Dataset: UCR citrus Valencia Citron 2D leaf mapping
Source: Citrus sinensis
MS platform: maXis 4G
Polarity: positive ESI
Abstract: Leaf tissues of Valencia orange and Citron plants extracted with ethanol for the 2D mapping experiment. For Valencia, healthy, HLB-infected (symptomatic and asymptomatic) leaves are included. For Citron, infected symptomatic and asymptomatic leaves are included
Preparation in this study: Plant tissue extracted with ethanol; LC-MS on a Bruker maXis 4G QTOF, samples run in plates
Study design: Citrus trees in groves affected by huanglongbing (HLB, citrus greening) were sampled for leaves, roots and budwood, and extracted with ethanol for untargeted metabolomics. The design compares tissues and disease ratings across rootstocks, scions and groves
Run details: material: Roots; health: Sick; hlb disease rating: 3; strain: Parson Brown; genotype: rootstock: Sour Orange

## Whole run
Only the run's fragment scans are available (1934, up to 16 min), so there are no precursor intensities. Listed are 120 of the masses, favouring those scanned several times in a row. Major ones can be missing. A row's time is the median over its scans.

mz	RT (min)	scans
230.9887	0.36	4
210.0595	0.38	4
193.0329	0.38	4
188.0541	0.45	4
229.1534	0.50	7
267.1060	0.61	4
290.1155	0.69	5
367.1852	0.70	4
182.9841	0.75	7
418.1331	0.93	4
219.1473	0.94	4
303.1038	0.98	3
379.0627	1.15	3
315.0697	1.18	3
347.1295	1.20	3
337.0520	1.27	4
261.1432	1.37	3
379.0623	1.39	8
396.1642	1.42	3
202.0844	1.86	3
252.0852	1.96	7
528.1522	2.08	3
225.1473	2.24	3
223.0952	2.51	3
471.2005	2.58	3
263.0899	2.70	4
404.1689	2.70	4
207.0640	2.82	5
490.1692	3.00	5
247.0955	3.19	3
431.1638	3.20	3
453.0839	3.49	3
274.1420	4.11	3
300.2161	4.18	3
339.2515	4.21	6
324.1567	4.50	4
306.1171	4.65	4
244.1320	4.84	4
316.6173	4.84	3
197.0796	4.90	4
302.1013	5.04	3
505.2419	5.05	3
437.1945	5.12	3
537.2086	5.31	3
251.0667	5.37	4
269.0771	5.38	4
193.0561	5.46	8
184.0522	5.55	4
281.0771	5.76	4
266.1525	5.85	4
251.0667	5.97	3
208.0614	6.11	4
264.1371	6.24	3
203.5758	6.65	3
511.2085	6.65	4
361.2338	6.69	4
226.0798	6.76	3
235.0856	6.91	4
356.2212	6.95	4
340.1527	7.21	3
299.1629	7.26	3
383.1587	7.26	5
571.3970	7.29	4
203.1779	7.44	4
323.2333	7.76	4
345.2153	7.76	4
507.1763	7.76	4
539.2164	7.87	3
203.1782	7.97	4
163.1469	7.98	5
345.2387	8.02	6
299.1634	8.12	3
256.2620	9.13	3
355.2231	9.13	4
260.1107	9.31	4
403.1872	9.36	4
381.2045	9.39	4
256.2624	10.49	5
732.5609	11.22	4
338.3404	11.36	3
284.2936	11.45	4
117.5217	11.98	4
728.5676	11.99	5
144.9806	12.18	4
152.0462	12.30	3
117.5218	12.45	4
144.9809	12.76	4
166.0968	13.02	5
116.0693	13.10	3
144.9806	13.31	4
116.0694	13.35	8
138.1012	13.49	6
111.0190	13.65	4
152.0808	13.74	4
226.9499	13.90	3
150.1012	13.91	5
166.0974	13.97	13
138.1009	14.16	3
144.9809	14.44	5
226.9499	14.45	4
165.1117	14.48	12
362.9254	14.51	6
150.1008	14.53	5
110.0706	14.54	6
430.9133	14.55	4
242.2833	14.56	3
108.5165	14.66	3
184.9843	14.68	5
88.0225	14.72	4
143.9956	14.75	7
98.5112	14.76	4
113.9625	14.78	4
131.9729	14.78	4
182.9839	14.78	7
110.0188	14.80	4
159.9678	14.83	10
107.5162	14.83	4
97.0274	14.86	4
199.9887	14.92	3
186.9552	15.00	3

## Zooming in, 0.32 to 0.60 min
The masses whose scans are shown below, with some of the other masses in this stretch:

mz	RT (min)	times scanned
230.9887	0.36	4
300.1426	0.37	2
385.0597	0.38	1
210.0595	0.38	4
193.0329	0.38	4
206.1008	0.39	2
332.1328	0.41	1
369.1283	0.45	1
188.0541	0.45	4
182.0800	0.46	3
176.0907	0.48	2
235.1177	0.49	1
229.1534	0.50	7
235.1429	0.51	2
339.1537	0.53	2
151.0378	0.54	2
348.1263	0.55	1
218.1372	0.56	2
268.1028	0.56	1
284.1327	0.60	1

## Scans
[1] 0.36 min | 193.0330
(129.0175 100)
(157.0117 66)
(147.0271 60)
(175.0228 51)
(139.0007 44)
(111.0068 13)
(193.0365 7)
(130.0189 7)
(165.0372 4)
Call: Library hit: Citric acid; C6H8O7; [M+H]+; O=C(O)CC(O)(CC(=O)O)C(=O)O.
Assigned peaks:
111.0068 C5H3O3+
129.0175 C5H5O4+ loss of CH2O2 + H2O
147.0271 C5H7O5+ loss of CH2O2
157.0117 C6H5O5+ loss of 2 H2O
175.0228 C6H7O6+ loss of H2O

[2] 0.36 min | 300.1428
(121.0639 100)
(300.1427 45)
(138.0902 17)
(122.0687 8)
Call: C14H22NO6+; most likely C14H21NO6 as [M+H]+. No structure assigned. (p = 0.99).
Ranked candidates for C14H21NO6 [M+H]+:
NCCc1ccc(OC2OC(CO)C(O)C(O)C2O)cc1 (in silico) (0.15)
something else (0.85)
Assigned peaks:
121.0639 C8H9O+
138.0902 C8H12NO+
300.1427 C14H22NO6+ (precursor)

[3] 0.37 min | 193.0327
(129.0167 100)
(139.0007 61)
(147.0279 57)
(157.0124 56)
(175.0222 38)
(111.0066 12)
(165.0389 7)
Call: Neutral formula C6H8O7 ([M+H]+); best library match Citric acid, SMILES O=C(O)CC(O)(CC(=O)O)C(=O)O. Class: Carboxylic acids and derivatives.
Assigned peaks:
111.0066 C5H3O3+
129.0167 C5H5O4+ loss of CH2O2 + H2O
147.0279 C5H7O5+ loss of CH2O2
157.0124 C6H5O5+ loss of 2 H2O
175.0222 C6H7O6+ loss of H2O

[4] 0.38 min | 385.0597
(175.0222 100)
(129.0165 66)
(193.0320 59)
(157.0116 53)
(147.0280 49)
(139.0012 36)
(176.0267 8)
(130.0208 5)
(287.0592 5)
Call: Appears at about the same time as scan 1, and the two masses fit one molecule, C6H8O7, as [M+H]+ there and [2M+H]+ here. That would make the ion C12H17O14+.
Assigned peaks:
129.0165 C5H5O4+
147.0280 C5H7O5+
157.0116 C6H5O5+
175.0222 C6H7O6+
193.0320 C6H9O7+
287.0592 C8H15O11+ loss of C4H2O3

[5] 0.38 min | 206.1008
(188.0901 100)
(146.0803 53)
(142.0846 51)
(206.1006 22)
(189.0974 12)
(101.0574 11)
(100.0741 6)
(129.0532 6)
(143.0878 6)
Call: Ion formula C8H16NO5+; adduct and structure open. (p = 1.00).
Assigned peaks:
100.0741 C5H10NO+
129.0532 C6H9O3+ loss of C2H7NO2
142.0846 C7H12NO2+ loss of CH2O2 + H2O
146.0803 C6H12NO3+ loss of C2H4O2
188.0901 C8H14NO4+ loss of H2O
206.1006 C8H16NO5+ (precursor)

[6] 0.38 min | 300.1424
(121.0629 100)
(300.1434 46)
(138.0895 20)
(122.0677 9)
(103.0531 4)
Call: C14H22NO6+; most likely C14H21NO6 as [M+H]+. No structure assigned. (p = 0.95).
Ranked candidates for C14H21NO6 [M+H]+:
NCCc1ccc(OC2OC(CO)C(O)C(O)C2O)cc1 (in silico) (0.15)
something else (0.85)
Assigned peaks:
103.0531 C8H7+
121.0629 C8H9O+
138.0895 C8H12NO+
300.1434 C14H22NO6+ (precursor)

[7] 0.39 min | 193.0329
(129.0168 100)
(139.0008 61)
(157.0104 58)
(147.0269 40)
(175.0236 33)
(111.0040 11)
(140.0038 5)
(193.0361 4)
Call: C6H8O7, seen as [M+H]+. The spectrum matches Citric acid, O=C(O)CC(O)(CC(=O)O)C(=O)O (MSI level 2).
Assigned peaks:
129.0168 C5H5O4+ loss of CH2O2 + H2O
147.0269 C5H7O5+ loss of CH2O2
175.0236 C6H7O6+ loss of H2O

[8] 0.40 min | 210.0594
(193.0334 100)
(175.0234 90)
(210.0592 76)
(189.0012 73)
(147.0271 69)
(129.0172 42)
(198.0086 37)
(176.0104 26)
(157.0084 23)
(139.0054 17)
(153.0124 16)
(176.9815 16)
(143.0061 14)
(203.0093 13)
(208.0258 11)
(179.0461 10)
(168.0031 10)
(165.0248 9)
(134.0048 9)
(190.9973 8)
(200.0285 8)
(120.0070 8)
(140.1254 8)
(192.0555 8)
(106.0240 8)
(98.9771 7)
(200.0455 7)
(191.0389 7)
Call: Comes out with scan 1, and together they fit one molecule, C6H8O7, as [M+H]+ there and [M+NH4]+ here. That would make the ion C6H12NO7+.
Assigned peaks:
129.0172 C5H5O4+
147.0271 C5H7O5+ loss of CH5NO2
175.0234 C6H7O6+ loss of H2O + NH3
193.0334 C6H9O7+ loss of NH3
210.0592 C6H12NO7+ (precursor)

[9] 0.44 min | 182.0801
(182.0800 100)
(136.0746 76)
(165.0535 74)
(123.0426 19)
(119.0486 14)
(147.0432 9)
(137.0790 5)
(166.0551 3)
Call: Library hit: Tyrosine; C9H11NO3; [M+H]+; c1(O)ccc(CC(N)C(=O)O)cc1. Regioisomers cannot be ruled out by MS2. Class: Organic acids and derivatives / Carboxylic acids and derivatives.
Assigned peaks:
119.0486 C8H7O+ loss of CH5NO2
123.0426 C7H7O2+ loss of C2H5NO
136.0746 C8H10NO+ loss of CH2O2
147.0432 C9H7O2+ loss of H2O + NH3
165.0535 C9H9O3+ loss of NH3
182.0800 C9H12NO3+ (precursor)

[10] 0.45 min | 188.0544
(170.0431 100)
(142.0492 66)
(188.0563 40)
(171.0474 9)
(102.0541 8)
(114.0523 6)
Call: Ion formula C7H10NO5+; adduct and structure open. (p = 1.00). Likely class: Carboxylic acids and derivatives.
Ranked candidates for C7H9NO5 [M+H]+:
Macpca, O=C(O)CC(=O)NC1(C(=O)O)CC1 (0.25)
something else (0.75)
Assigned peaks:
102.0541 C4H8NO2+ loss of C3H2O3
142.0492 C6H8NO3+ loss of CH2O2
170.0431 C7H8NO4+ loss of H2O
188.0563 C7H10NO5+ (precursor)

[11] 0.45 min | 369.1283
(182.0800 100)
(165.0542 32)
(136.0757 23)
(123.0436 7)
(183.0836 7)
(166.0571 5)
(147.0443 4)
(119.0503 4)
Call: C16H21N2O8+; most likely C16H20N2O8 as [M+H]+. No structure assigned. (p = 0.83).
Assigned peaks:
123.0436 C7H7O2+
136.0757 C8H10NO+
147.0443 C9H7O2+
165.0542 C9H9O3+
182.0800 C9H12NO3+

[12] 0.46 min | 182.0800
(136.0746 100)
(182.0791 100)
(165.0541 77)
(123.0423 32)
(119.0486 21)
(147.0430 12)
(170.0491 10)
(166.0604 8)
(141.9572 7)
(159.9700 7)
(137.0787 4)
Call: Level 2: Tyrosine | C9H11NO3 | [M+H]+ | NC(Cc1ccc(O)cc1)C(=O)O.
Assigned peaks:
119.0486 C8H7O+ loss of CH5NO2
123.0423 C7H7O2+ loss of C2H5NO
136.0746 C8H10NO+ loss of CH2O2
147.0430 C9H7O2+ loss of H2O + NH3
165.0541 C9H9O3+ loss of NH3
182.0791 C9H12NO3+ (precursor)

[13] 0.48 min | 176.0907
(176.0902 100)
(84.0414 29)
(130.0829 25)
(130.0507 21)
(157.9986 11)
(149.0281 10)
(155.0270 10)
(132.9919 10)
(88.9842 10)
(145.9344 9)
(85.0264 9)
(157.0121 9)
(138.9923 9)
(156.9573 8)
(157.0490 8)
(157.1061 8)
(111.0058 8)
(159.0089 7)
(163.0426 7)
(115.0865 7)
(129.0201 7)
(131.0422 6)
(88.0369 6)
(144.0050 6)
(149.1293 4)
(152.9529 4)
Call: Ion formula C7H14NO4+; adduct and structure open.

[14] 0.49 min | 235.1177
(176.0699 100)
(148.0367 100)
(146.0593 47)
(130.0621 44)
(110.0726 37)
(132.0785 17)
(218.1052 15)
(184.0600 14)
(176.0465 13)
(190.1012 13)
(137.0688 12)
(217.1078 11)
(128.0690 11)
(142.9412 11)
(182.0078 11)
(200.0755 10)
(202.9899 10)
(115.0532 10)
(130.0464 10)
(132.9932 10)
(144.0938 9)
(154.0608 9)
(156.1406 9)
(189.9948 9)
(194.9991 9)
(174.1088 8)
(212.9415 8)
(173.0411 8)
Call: Best ion formula, uncertain: C11H15N4O2+. (p = 0.69).
Ranked candidates for C11H14N4O2 [M+H]+:
Cyclo(his-pro), O=C1C(Cc2cnc[nH]2)N=C(O)C2CCCN12 (0.20)
something else (0.80)
Assigned peaks:
115.0532 C9H7+
128.0690 C6H10NO2+
137.0688 C7H9N2O+ loss of C4H6N2O
146.0593 C9H8NO+ loss of C2H7N3O
148.0367 C6H4N4O+•
154.0608 C6H8N3O2+ loss of C5H7N
176.0699 C10H10NO2+ loss of CH5N3
217.1078 C11H13N4O+ loss of H2O

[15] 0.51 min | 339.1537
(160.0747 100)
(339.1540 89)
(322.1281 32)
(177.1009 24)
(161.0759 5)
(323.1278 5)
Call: C16H23N2O6+; most likely C16H22N2O6 as [M+H]+. No structure assigned. (p = 0.99).
Ranked candidates for C16H22N2O6 [M+H]+:
NCCc1c[nH]c2ccc(OC3OC(CO)C(O)C(O)C3O)cc12 (in silico) (0.09)
NCCc1cn(C2CC(O)C(O)C(O)(CO)O2)c2ccc(O)cc12 (0.03)
NCCc1c[nH]c2cc(OC3OC(CO)C(O)C(O)C3O)ccc12 (in silico) (0.03)
something else (0.85)
Assigned peaks:
160.0747 C10H10NO+
177.1009 C10H13N2O+
322.1281 C16H20NO6+ loss of NH3
339.1540 C16H23N2O6+ (precursor)

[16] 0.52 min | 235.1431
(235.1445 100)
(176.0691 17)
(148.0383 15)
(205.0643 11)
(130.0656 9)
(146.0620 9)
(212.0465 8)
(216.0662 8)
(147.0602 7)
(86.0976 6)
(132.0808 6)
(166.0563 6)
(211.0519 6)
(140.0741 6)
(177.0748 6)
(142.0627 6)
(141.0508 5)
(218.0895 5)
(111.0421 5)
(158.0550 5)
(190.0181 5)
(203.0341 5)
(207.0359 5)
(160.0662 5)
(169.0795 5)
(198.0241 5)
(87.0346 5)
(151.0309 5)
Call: Best ion formula, uncertain: C13H19N2O2+.

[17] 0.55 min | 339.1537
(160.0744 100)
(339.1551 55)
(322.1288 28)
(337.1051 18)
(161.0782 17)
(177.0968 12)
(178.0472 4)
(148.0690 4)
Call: C16H23N2O6+; most likely C16H22N2O6 as [M+H]+. No structure assigned. (p = 0.95).
Ranked candidates for C16H22N2O6 [M+H]+:
NCCc1c[nH]c2ccc(OC3OC(CO)C(O)C(O)C3O)cc12 (in silico) (0.09)
NCCc1cn(C2CC(O)C(O)C(O)(CO)O2)c2ccc(O)cc12 (0.03)
NCCc1c[nH]c2cc(OC3OC(CO)C(O)C(O)C3O)ccc12 (in silico) (0.03)
something else (0.85)
Assigned peaks:
160.0744 C10H10NO+
322.1288 C16H20NO6+ loss of NH3
339.1551 C16H23N2O6+ (precursor)

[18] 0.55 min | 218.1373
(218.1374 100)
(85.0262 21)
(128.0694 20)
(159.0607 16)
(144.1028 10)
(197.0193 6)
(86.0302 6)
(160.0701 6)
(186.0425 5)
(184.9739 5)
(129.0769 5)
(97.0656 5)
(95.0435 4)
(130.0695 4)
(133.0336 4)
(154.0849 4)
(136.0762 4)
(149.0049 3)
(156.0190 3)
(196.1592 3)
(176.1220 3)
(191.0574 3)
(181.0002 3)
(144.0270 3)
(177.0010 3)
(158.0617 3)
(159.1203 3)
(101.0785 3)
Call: Ion formula C10H20NO4+; adduct and structure open.

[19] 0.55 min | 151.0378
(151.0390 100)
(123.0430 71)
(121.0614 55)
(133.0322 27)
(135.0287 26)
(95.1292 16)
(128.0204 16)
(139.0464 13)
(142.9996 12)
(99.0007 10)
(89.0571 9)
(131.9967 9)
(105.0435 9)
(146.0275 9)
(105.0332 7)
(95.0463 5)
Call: C8H7O3+; most likely C8H6O3 as [M+H]+. No structure assigned.

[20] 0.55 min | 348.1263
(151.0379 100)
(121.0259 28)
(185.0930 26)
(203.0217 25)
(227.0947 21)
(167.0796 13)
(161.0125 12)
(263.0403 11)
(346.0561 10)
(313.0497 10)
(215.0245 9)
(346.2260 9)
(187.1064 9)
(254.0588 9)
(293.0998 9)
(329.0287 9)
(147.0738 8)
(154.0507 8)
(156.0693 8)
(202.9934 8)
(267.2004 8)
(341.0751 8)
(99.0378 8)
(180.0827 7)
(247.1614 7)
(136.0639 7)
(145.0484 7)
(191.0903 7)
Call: Best ion formula, uncertain: C14H22NO9+. A better scan would help confirm this.

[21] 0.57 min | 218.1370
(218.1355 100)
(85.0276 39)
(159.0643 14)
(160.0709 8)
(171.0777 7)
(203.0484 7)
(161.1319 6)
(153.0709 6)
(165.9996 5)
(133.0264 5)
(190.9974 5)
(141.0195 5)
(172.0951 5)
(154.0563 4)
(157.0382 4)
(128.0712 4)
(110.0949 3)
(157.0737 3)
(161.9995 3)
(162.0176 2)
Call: Ion formula C10H20NO4+; adduct and structure open. (p = 0.99).
Assigned peaks:
85.0276 C4H5O2+
110.0949 C7H12N+
159.0643 C7H11O4+ loss of C3H9N
172.0951 C8H14NO3+ loss of C2H6O
218.1355 C10H20NO4+ (precursor)

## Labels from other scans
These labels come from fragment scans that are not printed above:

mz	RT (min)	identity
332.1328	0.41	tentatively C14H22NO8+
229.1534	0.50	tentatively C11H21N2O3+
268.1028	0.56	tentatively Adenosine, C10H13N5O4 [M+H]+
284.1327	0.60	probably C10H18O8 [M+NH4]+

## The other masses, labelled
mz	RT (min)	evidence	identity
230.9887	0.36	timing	probably [M+K]+ of the molecule that gives 193.0329 (putatively Citric acid)
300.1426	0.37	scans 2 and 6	probably C14H21NO6 [M+H]+
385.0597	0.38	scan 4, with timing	probably [2M+H]+ of the molecule that gives 193.0329 (putatively Citric acid)
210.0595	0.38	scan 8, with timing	probably [M+NH4]+ of the molecule that gives 193.0329 (putatively Citric acid)
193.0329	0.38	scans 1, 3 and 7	putatively Citric acid, C6H8O7 [M+H]+
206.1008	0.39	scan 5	C8H16NO5+
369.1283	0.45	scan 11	probably C16H20N2O8 [M+H]+
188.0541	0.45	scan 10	C7H10NO5+
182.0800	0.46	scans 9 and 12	putatively Tyrosine, C9H11NO3 [M+H]+
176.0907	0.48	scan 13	probably C7H14NO4+
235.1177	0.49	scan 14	tentatively C11H15N4O2+
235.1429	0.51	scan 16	tentatively C13H19N2O2+
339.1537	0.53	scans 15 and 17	probably C16H22N2O6 [M+H]+
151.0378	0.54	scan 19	probably C8H6O3 [M+H]+
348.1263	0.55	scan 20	tentatively C14H22NO9+
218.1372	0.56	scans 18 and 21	probably C10H20NO4+

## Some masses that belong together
- At 0.38 min, 4 masses probably come from one molecule, putatively Citric acid (C6H8O7): 193.0329 [M+H]+, 210.0595 [M+NH4]+, 230.9887 [M+K]+ and 385.0597 [2M+H]+.